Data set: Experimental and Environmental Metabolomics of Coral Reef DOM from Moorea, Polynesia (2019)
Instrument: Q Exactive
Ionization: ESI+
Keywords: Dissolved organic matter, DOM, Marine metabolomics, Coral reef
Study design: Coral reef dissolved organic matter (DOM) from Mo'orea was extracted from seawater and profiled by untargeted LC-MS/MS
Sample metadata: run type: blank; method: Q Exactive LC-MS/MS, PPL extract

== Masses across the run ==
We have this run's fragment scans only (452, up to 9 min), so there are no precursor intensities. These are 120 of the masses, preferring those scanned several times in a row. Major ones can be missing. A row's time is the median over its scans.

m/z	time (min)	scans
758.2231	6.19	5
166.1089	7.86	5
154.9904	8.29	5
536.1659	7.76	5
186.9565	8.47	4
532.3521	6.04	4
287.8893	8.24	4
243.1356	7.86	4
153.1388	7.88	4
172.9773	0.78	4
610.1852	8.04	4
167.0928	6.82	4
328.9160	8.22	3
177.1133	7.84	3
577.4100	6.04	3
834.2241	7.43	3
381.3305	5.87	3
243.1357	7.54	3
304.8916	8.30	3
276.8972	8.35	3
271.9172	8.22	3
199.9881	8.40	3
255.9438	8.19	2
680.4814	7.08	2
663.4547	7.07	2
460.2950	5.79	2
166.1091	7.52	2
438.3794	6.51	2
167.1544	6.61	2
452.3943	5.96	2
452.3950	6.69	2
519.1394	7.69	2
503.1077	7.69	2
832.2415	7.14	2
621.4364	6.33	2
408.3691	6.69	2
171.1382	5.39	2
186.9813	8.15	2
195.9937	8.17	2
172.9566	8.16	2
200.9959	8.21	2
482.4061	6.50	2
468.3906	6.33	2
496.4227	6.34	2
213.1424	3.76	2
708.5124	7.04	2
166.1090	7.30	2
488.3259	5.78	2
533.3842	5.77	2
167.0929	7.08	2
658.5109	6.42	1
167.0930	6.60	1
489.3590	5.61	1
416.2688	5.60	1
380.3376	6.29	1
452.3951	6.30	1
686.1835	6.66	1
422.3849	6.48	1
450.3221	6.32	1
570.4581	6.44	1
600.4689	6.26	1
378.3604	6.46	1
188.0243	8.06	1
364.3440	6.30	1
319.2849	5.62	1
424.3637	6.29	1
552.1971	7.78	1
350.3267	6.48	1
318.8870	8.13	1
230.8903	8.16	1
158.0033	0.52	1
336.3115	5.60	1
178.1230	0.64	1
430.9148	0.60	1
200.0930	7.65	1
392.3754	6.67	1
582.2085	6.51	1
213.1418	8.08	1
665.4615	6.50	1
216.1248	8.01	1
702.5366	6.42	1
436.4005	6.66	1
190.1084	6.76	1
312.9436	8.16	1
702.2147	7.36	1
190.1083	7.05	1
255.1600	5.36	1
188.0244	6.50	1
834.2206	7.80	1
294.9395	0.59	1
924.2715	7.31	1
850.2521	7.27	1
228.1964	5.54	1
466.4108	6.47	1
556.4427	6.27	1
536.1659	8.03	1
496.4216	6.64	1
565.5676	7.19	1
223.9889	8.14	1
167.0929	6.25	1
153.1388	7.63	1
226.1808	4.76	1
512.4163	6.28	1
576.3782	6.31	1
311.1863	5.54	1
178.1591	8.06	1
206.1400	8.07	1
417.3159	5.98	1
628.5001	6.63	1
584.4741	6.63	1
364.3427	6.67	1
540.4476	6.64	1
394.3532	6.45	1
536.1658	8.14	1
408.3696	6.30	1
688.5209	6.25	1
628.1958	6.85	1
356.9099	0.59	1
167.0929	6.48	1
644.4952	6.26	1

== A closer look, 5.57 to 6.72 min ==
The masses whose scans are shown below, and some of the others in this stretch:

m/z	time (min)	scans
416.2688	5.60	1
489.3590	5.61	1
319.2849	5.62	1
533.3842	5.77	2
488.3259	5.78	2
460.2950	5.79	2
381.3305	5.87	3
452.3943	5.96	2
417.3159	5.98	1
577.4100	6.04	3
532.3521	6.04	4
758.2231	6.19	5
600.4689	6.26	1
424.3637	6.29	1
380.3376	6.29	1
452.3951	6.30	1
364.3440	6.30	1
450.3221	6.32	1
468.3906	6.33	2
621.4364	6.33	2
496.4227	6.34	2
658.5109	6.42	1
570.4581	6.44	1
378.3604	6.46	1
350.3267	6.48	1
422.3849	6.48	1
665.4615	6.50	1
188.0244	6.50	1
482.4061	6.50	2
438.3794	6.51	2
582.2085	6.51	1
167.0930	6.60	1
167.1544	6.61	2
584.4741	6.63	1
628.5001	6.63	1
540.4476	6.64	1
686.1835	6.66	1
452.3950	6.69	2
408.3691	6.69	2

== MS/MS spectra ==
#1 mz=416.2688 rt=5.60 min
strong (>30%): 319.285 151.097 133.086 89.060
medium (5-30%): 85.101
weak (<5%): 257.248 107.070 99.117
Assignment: Likely 2-[2-(2-dodecoxyethoxy)ethoxy]ethyl hydrogen sulfate, CCCCCCCCCCCCOCCOCCOCCOS(=O)(=O)O or a close isomer (C18H38O7S, [M+NH4]+). Estimated probability 0.70. Class: Organic sulfuric acids and derivatives.
Fragment ions:
m/z 319.285 C18H39O4+ (H3NO3S lost)
m/z 151.097 C6H15O4+
m/z 133.086 C6H13O3+
m/z 107.070 C4H11O3+
m/z 89.060 C4H9O2+
m/z 85.101 C6H13+

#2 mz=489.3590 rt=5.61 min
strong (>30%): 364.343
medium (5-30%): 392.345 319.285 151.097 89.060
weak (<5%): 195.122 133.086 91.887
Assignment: Low-mass fragments fit 151.097 C6H15O4+, 89.060 C4H9O2+.

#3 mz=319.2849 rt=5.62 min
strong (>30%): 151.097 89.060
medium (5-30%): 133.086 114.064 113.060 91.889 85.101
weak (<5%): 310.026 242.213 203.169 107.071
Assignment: Likely Triethylene Glycol Monododecyl Ether, CCCCCCCCCCCCOCCOCCOCCO or a close isomer (C18H38O4, [M+H]+). Estimated probability 0.78.
Fragment ions:
m/z 151.097 C6H15O4+
m/z 113.060 C6H9O2+
m/z 107.071 C4H11O3+
m/z 85.101 C6H13+

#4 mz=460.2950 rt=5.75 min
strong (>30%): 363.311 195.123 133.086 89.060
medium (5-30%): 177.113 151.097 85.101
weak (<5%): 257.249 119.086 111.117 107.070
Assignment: Likely CCCCCCCCCCCCOCCOCCOCCOCCOS(=O)(=O)O or a close isomer (C20H42O8S, [M+NH4]+). Estimated probability 0.75.
Fragment ions:
m/z 363.311 C20H43O5+ (H3NO3S lost)
m/z 195.123 C8H19O5+
m/z 177.113 C8H17O4+
m/z 151.097 C6H15O4+
m/z 133.086 C6H13O3+
m/z 119.086 C9H11+
m/z 107.070 C4H11O3+
m/z 89.060 C4H9O2+
m/z 85.101 C6H13+

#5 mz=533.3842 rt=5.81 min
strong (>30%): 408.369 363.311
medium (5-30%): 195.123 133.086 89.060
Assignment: Low-mass fragments fit 133.086 C6H13O3+, 89.060 C4H9O2+.

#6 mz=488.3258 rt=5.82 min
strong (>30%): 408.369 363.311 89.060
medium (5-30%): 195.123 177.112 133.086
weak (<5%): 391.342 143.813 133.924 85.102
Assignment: Tentatively CCCCCCCCCCCCCCOCCOCCOCCOCCOS(=O)(=O)O or a related isomer (C22H46O8S, [M+NH4]+). This scan alone may not settle the call. Estimated probability 0.68.
Fragment ions:
m/z 391.342 C22H47O5+ (H3NO3S lost)
m/z 363.311 C20H43O5+
m/z 195.123 C8H19O5+
m/z 177.112 C8H17O4+
m/z 133.086 C6H13O3+
m/z 89.060 C4H9O2+

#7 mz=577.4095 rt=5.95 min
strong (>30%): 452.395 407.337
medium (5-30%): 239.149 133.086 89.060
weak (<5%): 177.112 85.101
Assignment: Low-mass fragments fit 133.086 C6H13O3+, 89.060 C4H9O2+. Often a marker: 89.060 (polyethylene glycol unit); isomers are possible.

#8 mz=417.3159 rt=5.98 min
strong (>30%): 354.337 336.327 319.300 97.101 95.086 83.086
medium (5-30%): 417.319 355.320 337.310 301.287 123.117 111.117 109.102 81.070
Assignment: Low-mass fragments fit 123.117 C9H15+, 111.117 C8H15+, 109.102 C8H13+, 97.101 C7H13+, 95.086 C7H11+, 83.086 C6H11+, 81.070 C6H9+. Candidate ion formulas, none certain: C22H45N2O3S+, score 0.10.

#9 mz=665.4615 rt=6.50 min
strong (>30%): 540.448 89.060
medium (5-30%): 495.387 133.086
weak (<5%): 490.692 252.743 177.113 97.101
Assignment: Tentative composition C42H64O4P+. The selected precursor is its M+2 isotope peak. Estimated probability 0.65.

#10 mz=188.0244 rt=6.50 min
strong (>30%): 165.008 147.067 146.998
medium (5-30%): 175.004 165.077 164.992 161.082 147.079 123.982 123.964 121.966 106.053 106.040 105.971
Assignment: Likely iron adduct ion: FeC5H12N2O2+. This scan alone may not settle the call. Estimated probability 0.79.

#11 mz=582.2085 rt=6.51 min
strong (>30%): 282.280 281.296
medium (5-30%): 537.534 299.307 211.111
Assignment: Likely siloxane background ion. This scan alone may not settle the call. Estimated probability 0.93.

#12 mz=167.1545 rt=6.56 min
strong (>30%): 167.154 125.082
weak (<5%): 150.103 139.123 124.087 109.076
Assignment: Tentative composition C10H19N2+. The call may need more than this one scan.

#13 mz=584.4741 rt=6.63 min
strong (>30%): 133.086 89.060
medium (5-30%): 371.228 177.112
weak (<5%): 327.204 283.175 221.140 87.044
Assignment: Tentatively CCCCCCCCCCCCCCOCCOCCOCCOCCOCCOCCOCCOCCO or a related isomer (C30H62O9, [M+NH4]+). Estimated probability 0.60.
Fragment ions:
m/z 371.228 C16H35O9+
m/z 283.175 C12H27O7+
m/z 177.112 C8H17O4+
m/z 133.086 C6H13O3+
m/z 89.060 C4H9O2+

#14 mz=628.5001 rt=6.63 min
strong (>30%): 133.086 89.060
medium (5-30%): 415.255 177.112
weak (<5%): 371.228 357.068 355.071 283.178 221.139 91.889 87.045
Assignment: Tentatively CCCCCCCCCCCCCCOCCOCCOCCOCCOCCOCCOCCOCCOCCO or a related isomer (C32H66O10, [M+NH4]+). Estimated probability 0.66.
Fragment ions:
m/z 415.255 C18H39O10+
m/z 221.139 C10H21O5+
m/z 177.112 C8H17O4+
m/z 133.086 C6H13O3+
m/z 89.060 C4H9O2+
m/z 87.045 C4H7O2+

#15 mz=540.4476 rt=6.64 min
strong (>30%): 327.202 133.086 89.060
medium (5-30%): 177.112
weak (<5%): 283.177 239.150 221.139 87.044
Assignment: Tentatively CCCCCCCCCCCCCCOCCOCCOCCOCCOCCOCCOCCO or a related isomer (C28H58O8, [M+NH4]+). Estimated probability 0.61.
Fragment ions:
m/z 327.202 C14H31O8+

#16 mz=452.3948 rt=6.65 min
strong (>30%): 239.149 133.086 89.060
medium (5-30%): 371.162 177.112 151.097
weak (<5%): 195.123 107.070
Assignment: Likely CCCCCCCCCCCCCCOCCOCCOCCOCCOCCO or a close isomer (C24H50O6, [M+NH4]+). Estimated probability 0.75.
Fragment ions:
m/z 239.149 C10H23O6+
m/z 195.123 C8H19O5+
m/z 151.097 C6H15O4+

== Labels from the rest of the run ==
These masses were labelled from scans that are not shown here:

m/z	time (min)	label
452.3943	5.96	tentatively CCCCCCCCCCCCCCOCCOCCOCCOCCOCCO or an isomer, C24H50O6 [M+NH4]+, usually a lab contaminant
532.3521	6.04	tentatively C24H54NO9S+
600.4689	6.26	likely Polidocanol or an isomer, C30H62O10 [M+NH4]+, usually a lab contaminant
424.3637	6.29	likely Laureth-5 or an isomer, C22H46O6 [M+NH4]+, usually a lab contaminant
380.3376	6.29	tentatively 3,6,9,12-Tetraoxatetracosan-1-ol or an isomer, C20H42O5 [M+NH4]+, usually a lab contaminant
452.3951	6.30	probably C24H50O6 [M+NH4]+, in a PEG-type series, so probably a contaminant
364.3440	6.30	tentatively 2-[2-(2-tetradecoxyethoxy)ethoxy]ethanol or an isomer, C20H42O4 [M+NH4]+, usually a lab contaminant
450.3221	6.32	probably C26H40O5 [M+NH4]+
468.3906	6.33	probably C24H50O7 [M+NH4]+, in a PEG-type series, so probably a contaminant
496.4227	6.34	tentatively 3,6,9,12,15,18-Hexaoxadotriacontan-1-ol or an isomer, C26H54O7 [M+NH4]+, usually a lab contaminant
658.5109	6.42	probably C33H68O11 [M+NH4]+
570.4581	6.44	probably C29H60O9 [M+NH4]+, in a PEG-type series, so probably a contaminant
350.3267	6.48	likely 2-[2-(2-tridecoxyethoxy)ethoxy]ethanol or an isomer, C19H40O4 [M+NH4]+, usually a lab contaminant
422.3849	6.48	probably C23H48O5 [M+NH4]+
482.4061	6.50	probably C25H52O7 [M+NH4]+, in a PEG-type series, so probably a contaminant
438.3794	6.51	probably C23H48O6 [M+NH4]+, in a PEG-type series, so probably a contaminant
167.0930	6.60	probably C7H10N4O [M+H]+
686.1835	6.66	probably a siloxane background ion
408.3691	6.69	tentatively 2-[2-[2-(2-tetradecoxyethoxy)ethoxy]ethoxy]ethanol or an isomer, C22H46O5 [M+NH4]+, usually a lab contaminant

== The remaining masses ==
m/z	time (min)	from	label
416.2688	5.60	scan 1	likely 2-[2-(2-dodecoxyethoxy)ethoxy]ethyl hydrogen sulfate or an isomer, C18H38O7S [M+NH4]+, usually a lab contaminant
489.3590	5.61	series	likely a PEG-type polymer or detergent, in a series with steps of C2H4O
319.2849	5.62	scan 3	likely Triethylene Glycol Monododecyl Ether or an isomer, C18H38O4 [M+H]+, usually a lab contaminant
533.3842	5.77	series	likely a PEG-type polymer or detergent, in a series with steps of C2H4O
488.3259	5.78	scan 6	tentatively CCCCCCCCCCCCCCOCCOCCOCCOCCOS(=O)(=O)O or an isomer, C22H46O8S [M+NH4]+, usually a lab contaminant
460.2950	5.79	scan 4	likely CCCCCCCCCCCCOCCOCCOCCOCCOS(=O)(=O)O or an isomer, C20H42O8S [M+NH4]+, usually a lab contaminant
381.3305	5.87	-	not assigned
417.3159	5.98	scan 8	not assigned
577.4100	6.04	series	likely a PEG-type polymer or detergent, in a series with steps of C2H4O
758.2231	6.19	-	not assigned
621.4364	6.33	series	likely a PEG-type polymer or detergent, in a series with steps of C2H4O
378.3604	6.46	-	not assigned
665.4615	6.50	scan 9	perhaps an isotope peak of C42H64O4P+, in a PEG-type series, so probably a contaminant
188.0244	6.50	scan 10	probably an iron adduct ion
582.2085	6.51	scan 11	probably a siloxane background ion
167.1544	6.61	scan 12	tentatively C10H19N2+
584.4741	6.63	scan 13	tentatively CCCCCCCCCCCCCCOCCOCCOCCOCCOCCOCCOCCOCCO or an isomer, C30H62O9 [M+NH4]+, usually a lab contaminant
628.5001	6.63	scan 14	tentatively CCCCCCCCCCCCCCOCCOCCOCCOCCOCCOCCOCCOCCOCCO or an isomer, C32H66O10 [M+NH4]+, usually a lab contaminant
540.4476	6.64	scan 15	tentatively CCCCCCCCCCCCCCOCCOCCOCCOCCOCCOCCOCCO or an isomer, C28H58O8 [M+NH4]+, usually a lab contaminant
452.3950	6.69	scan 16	likely CCCCCCCCCCCCCCOCCOCCOCCOCCOCCO or an isomer, C24H50O6 [M+NH4]+, usually a lab contaminant